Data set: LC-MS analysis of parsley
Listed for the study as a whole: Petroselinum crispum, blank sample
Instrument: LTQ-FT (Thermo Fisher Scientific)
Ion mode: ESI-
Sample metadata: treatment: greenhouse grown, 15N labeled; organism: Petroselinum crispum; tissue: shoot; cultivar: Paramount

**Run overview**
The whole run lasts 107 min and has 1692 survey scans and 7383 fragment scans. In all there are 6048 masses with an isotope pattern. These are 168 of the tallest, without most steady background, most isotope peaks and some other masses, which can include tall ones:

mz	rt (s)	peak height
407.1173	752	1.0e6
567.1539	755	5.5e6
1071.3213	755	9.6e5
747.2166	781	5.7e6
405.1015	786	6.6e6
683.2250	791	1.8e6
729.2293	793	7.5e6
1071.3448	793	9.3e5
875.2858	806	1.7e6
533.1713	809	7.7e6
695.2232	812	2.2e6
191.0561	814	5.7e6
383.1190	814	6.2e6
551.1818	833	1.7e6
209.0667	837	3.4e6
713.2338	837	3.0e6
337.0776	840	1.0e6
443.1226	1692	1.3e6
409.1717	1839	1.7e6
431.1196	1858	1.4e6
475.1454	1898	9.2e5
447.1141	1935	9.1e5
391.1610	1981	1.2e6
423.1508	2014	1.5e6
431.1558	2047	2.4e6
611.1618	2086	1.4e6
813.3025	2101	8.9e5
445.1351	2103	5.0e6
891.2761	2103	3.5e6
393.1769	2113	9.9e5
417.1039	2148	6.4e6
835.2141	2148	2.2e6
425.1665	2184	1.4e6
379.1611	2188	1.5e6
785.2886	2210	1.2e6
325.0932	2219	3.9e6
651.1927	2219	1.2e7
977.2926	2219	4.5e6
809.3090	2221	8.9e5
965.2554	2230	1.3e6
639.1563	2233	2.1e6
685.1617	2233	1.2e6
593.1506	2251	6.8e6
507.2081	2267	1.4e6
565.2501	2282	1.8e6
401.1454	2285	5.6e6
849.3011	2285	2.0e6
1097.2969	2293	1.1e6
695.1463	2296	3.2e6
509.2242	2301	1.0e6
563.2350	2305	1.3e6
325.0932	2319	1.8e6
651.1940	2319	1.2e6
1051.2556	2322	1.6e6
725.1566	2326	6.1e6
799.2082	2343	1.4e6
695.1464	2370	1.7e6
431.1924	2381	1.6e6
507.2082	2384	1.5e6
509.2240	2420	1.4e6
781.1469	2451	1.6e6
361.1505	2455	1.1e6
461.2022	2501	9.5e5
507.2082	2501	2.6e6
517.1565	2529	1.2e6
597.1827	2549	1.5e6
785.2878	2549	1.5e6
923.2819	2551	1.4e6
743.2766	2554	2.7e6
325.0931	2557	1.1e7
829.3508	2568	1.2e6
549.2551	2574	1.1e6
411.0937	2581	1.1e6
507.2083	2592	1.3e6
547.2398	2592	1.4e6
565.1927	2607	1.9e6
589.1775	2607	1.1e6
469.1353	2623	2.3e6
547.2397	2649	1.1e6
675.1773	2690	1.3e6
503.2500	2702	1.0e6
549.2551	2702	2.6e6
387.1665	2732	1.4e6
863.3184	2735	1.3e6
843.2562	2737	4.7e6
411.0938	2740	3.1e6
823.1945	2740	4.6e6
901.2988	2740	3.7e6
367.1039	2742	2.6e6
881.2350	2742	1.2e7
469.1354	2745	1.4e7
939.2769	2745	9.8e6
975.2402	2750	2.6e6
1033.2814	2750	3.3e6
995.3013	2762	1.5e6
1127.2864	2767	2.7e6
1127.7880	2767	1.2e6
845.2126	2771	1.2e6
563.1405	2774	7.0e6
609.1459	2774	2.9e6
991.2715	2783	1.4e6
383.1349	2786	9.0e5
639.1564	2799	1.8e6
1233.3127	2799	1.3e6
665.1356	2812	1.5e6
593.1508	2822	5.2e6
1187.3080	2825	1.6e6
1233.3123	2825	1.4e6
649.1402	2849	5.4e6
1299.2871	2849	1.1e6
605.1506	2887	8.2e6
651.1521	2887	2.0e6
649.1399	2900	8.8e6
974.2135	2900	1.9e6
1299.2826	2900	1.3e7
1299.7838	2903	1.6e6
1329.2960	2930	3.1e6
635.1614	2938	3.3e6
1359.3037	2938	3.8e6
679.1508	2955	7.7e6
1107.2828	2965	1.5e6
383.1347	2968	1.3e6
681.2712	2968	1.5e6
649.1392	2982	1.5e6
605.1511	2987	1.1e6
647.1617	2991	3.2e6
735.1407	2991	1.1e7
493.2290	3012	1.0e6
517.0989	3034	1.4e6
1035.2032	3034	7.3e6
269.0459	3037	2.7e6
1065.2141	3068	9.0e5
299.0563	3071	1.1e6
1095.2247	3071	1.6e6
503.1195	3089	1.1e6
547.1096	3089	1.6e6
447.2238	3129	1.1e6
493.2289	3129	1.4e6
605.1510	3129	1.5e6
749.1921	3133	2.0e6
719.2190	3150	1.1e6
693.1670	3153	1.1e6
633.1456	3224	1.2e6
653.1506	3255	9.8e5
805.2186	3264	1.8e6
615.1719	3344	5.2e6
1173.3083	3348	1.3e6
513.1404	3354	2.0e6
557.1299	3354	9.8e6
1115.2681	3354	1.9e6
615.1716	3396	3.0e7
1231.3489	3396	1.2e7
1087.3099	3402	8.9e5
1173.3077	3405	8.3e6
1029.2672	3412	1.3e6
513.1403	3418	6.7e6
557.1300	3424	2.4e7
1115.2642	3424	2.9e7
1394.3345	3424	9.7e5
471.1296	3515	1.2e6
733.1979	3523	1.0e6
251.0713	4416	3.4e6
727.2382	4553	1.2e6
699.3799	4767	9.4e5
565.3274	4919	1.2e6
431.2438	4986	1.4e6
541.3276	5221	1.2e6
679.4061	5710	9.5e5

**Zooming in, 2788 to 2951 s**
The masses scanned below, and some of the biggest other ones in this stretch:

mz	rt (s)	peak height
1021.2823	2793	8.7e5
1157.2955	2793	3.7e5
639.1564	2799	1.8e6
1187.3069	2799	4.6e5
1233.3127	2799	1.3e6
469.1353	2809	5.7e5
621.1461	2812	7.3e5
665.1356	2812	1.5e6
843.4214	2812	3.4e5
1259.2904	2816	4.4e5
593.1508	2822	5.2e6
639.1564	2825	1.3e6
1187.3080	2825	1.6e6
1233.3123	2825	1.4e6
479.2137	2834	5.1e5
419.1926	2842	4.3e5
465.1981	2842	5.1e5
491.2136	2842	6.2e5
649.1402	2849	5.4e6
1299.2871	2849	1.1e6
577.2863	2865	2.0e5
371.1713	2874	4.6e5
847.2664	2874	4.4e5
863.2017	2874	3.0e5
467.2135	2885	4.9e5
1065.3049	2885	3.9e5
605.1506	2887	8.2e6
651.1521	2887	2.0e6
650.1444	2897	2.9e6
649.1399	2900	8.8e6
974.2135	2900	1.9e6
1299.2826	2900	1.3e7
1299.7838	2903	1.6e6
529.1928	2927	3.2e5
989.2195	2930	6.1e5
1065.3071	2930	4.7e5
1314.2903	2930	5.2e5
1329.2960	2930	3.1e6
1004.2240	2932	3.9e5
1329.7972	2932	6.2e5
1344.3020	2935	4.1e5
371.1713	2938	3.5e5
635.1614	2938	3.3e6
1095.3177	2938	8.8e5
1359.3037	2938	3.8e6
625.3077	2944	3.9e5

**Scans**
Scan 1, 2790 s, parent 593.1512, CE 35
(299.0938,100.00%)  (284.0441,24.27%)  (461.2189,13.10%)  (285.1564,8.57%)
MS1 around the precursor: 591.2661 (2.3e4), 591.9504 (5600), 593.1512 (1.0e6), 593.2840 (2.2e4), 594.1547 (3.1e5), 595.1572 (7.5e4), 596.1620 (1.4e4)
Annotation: Ion formula probably C27H29O15-. This scan alone may not settle the call. Estimated probability 0.70.
Annotated peaks: 299.0938 = C17H15O5-

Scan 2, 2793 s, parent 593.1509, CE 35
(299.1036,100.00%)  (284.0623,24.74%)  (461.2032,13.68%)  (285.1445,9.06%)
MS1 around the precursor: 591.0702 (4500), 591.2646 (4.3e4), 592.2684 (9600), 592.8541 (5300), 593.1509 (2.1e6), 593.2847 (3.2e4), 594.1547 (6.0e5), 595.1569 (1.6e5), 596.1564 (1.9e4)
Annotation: Ion formula probably C27H29O15-. This scan alone may not settle the call. Much of the strong signal is not assigned to this ion.

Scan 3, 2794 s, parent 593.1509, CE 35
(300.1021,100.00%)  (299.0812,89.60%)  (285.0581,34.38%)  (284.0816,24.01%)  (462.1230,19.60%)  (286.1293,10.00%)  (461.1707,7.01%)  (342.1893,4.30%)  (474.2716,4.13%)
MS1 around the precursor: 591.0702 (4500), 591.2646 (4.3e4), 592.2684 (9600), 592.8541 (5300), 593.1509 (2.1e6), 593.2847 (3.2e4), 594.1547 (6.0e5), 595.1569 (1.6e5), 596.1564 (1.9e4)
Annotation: Ion formula probably C27H29O15-. This scan alone may not settle the call.

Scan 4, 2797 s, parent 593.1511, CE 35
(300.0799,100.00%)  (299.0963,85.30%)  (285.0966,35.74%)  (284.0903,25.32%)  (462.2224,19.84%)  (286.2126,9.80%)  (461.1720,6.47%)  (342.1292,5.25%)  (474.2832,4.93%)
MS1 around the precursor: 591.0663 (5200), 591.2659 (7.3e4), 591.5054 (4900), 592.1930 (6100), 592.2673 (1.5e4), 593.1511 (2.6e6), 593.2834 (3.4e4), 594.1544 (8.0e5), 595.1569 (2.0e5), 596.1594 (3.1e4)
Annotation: Ion formula probably C27H29O15-.

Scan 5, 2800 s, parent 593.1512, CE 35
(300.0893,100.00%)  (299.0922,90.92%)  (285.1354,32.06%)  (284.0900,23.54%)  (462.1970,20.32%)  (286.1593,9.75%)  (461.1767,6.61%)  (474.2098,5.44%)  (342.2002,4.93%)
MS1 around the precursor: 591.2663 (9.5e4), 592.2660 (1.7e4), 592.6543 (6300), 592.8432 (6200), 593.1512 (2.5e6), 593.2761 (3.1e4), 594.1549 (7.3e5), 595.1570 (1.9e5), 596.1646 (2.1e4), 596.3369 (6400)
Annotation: Ion formula probably C27H29O15-. This scan alone may not settle the call. Estimated probability 0.89.
Annotated peaks: 299.0922 = C17H15O5-; 285.1354 = C14H21O6-; 284.0900 = C13H16O7-•

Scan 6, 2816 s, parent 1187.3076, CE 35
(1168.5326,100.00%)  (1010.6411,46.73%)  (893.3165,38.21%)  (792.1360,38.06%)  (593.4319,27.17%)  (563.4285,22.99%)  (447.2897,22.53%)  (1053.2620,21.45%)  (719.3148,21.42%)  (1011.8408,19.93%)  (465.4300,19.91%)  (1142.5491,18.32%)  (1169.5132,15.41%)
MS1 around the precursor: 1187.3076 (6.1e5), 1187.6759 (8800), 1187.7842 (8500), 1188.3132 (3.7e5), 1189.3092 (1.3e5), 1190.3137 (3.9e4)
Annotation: Ion formula probably C54H59O30-. This scan alone may not settle the call. Much of the strong signal is not assigned to this ion.

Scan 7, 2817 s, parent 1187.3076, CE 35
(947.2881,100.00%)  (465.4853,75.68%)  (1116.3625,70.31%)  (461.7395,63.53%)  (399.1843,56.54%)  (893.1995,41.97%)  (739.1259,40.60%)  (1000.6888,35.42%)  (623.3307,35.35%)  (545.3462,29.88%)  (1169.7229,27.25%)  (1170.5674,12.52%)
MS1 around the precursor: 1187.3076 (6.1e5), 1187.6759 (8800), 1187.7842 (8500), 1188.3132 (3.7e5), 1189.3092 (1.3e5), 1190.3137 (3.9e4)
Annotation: Ion formula probably C54H59O30-. This scan alone may not settle the call. Much of the strong signal is not assigned to this ion.

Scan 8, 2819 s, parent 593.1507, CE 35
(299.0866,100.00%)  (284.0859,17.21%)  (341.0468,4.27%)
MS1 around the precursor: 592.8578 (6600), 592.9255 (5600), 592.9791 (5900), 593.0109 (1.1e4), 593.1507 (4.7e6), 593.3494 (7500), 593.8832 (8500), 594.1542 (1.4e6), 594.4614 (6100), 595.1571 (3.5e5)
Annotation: Ion formula C27H29O15-; adduct and structure open. Estimated probability 0.91.

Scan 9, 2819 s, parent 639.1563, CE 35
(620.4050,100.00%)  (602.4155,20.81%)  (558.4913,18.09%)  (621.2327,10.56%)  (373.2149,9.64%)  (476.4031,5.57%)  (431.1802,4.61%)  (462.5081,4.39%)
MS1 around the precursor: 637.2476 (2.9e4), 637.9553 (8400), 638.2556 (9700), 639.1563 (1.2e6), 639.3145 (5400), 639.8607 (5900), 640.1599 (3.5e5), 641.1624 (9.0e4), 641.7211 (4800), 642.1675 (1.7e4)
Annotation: Ion formula probably C28H31O17-. Much of the strong signal is not assigned to this ion.

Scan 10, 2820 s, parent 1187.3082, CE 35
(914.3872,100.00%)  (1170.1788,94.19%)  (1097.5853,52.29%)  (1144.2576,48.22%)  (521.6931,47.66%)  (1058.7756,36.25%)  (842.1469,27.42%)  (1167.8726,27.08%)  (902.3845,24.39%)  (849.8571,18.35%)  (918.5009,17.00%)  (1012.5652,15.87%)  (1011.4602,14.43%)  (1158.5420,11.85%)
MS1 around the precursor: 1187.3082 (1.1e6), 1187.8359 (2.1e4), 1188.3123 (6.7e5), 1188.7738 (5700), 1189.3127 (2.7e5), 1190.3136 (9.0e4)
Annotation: Ion formula probably C54H59O30-. This scan alone may not settle the call. Much of the strong signal is not assigned to this ion.

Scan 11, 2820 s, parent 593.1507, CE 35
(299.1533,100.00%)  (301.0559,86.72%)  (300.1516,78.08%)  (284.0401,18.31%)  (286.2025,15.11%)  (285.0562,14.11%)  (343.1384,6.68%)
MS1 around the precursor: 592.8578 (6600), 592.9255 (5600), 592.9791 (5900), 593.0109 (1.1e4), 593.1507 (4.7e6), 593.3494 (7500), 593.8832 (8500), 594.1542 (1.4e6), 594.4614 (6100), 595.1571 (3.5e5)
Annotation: Ion formula probably C27H29O15-. This scan alone may not settle the call. Estimated probability 0.89.
Annotated peaks: 343.1384 = C16H23O8-; 301.0559 = C12H13O9-; 300.1516 = C22H20O-•

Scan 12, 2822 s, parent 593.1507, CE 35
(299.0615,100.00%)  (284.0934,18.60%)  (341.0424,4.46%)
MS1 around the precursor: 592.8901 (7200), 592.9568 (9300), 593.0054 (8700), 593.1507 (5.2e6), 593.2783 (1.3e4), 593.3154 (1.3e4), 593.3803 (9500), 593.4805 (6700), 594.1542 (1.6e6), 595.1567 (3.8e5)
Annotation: Ion C27H29O15-, likely [M-H]- of C27H30O15; structure open. Estimated probability 0.88.
Annotated peaks: 299.0615 = C9H15O11-
Structure candidates for C27H30O15 [M-H]-, most likely first: COc1cc(-c2cc(=O)c3c(O)cc(OC4OC(CO)C(O)C(O)C4OC4OC(CO)C(O)C4O)cc3o2)ccc1O (0.18); 3'-Methoxyapiin, COc1cc(-c2cc(=O)c3c(O)cc(OC4OC(CO)C(O)C(O)C4OC4OCC(O)(CO)C4O)cc3o2)ccc1O (0.09); COc1ccc(-c2cc(=O)c3c(O)cc(OC4OC(COC5OCC(O)C(O)C5O)C(O)C(O)C4O)cc3o2)cc1O (0.05); COc1c(OC2OC(COC3OCC(O)(CO)C3O)C(O)C(O)C2O)cc2occ(-c3ccc(O)cc3)c(=O)c2c1O (0.05); COc1cc(-c2coc3c(OC4OC(COC5OCC(O)(CO)C5O)C(O)C(O)C4O)c(O)ccc3c2=O)ccc1O (0.04); something else (0.59)

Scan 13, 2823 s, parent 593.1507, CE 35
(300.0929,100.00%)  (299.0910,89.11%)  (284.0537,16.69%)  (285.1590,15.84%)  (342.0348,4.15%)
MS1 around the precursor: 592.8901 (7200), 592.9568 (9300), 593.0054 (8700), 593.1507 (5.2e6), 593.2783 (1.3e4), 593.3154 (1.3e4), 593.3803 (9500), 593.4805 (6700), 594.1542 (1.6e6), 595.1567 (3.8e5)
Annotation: Ion formula C27H29O15-; adduct and structure open. This scan alone may not settle the call.

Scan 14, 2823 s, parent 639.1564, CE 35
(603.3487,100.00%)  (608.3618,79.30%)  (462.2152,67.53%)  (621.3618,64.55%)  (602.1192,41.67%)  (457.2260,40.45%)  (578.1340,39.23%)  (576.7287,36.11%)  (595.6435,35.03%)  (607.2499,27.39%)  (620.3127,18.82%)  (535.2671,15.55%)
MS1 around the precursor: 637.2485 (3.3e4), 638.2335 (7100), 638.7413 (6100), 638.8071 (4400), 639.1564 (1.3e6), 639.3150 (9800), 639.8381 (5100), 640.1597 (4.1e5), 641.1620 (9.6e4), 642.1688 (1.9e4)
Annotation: Elutes with scan 12, and together they fit one molecule, C27H30O15, as [M-H]- there and [M+HCOO]- here. The ion is then C28H31O17-.

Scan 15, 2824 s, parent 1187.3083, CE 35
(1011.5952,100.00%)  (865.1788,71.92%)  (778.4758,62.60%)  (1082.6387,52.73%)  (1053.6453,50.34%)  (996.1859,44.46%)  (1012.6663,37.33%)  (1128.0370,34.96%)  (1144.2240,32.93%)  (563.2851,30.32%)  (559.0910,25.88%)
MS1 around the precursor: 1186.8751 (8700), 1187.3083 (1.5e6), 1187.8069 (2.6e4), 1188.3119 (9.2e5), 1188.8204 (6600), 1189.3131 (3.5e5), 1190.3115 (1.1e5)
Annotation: Ion formula probably C54H59O30-. This scan alone may not settle the call. Much of the strong signal is not assigned to this ion.

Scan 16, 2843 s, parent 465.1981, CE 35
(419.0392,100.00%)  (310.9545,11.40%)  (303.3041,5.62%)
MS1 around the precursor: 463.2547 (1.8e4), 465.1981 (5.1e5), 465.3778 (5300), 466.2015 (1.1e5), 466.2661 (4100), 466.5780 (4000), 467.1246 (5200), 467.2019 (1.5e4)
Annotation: Ion formula probably C20H33O12-. This scan alone may not settle the call. Much of the strong signal is not assigned to this ion.

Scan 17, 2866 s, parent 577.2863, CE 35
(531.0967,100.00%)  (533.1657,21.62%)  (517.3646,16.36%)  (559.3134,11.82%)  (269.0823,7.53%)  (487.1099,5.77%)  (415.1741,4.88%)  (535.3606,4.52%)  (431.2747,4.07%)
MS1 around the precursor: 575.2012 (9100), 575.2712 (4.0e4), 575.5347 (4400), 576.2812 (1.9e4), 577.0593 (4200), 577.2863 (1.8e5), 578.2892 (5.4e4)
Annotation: Ion formula probably C27H45O13-. Much of the strong signal is not assigned to this ion.

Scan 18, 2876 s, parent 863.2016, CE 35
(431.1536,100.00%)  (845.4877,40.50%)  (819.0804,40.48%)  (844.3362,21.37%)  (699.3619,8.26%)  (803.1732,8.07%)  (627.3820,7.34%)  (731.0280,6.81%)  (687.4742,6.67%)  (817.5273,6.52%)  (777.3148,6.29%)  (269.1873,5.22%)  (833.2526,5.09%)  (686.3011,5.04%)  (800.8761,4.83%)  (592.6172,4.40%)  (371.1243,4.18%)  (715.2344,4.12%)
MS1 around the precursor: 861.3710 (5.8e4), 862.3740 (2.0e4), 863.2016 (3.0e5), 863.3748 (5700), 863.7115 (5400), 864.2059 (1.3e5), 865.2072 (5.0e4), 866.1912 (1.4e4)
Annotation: Ion formula probably C42H39O20-. This scan alone may not settle the call. Much of the strong signal is not assigned to this ion.

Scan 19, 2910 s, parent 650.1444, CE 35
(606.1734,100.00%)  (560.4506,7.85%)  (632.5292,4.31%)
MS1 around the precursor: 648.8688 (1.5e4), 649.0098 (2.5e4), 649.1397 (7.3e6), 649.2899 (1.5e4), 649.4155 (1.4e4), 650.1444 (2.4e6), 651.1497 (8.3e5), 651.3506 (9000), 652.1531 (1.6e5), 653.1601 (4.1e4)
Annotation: Ranked ion formulas (unconfirmed): C40H25FNO5S- 0.10. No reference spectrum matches.

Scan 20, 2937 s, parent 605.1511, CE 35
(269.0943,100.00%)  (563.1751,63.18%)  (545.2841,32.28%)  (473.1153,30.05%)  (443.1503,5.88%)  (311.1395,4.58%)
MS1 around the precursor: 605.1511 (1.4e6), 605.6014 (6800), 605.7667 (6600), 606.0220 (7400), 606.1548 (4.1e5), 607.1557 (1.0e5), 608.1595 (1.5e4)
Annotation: Ion formula probably C28H29O15-. This scan alone may not settle the call. Much of the strong signal is not assigned to this ion.

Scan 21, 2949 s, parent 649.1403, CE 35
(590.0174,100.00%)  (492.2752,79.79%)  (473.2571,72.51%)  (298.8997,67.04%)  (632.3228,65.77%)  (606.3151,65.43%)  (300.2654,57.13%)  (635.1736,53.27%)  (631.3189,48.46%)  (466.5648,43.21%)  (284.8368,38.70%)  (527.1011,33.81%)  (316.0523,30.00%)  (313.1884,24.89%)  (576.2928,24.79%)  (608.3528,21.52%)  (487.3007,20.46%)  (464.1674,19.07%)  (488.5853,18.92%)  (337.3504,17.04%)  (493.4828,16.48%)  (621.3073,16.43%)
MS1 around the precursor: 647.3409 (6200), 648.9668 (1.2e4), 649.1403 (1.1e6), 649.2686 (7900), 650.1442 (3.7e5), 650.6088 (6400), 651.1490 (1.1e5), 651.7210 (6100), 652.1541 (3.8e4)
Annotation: Ion formula probably C29H29O17-. Much of the strong signal is not assigned to this ion.

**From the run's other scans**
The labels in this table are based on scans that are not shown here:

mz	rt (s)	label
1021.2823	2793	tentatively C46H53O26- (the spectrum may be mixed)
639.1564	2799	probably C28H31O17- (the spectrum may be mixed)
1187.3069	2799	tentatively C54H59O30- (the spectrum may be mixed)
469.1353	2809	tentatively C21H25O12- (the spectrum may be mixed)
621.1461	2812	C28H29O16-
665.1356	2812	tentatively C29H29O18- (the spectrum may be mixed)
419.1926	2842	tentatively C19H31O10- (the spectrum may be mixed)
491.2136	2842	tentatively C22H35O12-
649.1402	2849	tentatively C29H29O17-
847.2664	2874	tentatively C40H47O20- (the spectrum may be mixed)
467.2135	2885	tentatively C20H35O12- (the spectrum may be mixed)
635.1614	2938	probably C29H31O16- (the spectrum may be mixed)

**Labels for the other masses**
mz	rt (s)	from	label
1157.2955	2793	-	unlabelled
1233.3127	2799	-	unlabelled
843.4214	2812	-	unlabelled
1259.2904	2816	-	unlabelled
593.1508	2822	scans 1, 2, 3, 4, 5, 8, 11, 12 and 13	probably C27H30O15 [M-H]-
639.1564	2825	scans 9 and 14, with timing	probably [M+HCOO]- of the molecule that gives 593.1508 (C27H30O15)
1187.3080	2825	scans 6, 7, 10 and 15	tentatively C54H59O30- (the spectrum may be mixed)
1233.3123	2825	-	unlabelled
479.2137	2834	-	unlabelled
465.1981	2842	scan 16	tentatively C20H33O12- (the spectrum may be mixed)
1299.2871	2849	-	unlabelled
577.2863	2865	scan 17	tentatively C27H45O13- (the spectrum may be mixed)
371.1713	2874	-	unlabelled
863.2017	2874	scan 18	tentatively C42H39O20- (the spectrum may be mixed)
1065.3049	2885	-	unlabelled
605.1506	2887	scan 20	tentatively C28H29O15- (the spectrum may be mixed)
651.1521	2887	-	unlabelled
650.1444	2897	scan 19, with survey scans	probably an isotope peak of 649.1399
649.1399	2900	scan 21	tentatively C29H29O17- (the spectrum may be mixed)
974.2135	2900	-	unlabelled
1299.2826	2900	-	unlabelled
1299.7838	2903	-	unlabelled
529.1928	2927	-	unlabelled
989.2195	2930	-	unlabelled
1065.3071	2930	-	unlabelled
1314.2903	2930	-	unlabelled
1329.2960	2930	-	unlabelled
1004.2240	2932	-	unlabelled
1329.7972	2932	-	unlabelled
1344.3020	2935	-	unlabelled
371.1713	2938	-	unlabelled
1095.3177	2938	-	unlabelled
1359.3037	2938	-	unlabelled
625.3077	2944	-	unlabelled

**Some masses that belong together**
- At 2822 s, 2 masses probably come from one molecule, C27H30O15: 593.1508 [M-H]- and 639.1564 [M+HCOO]-.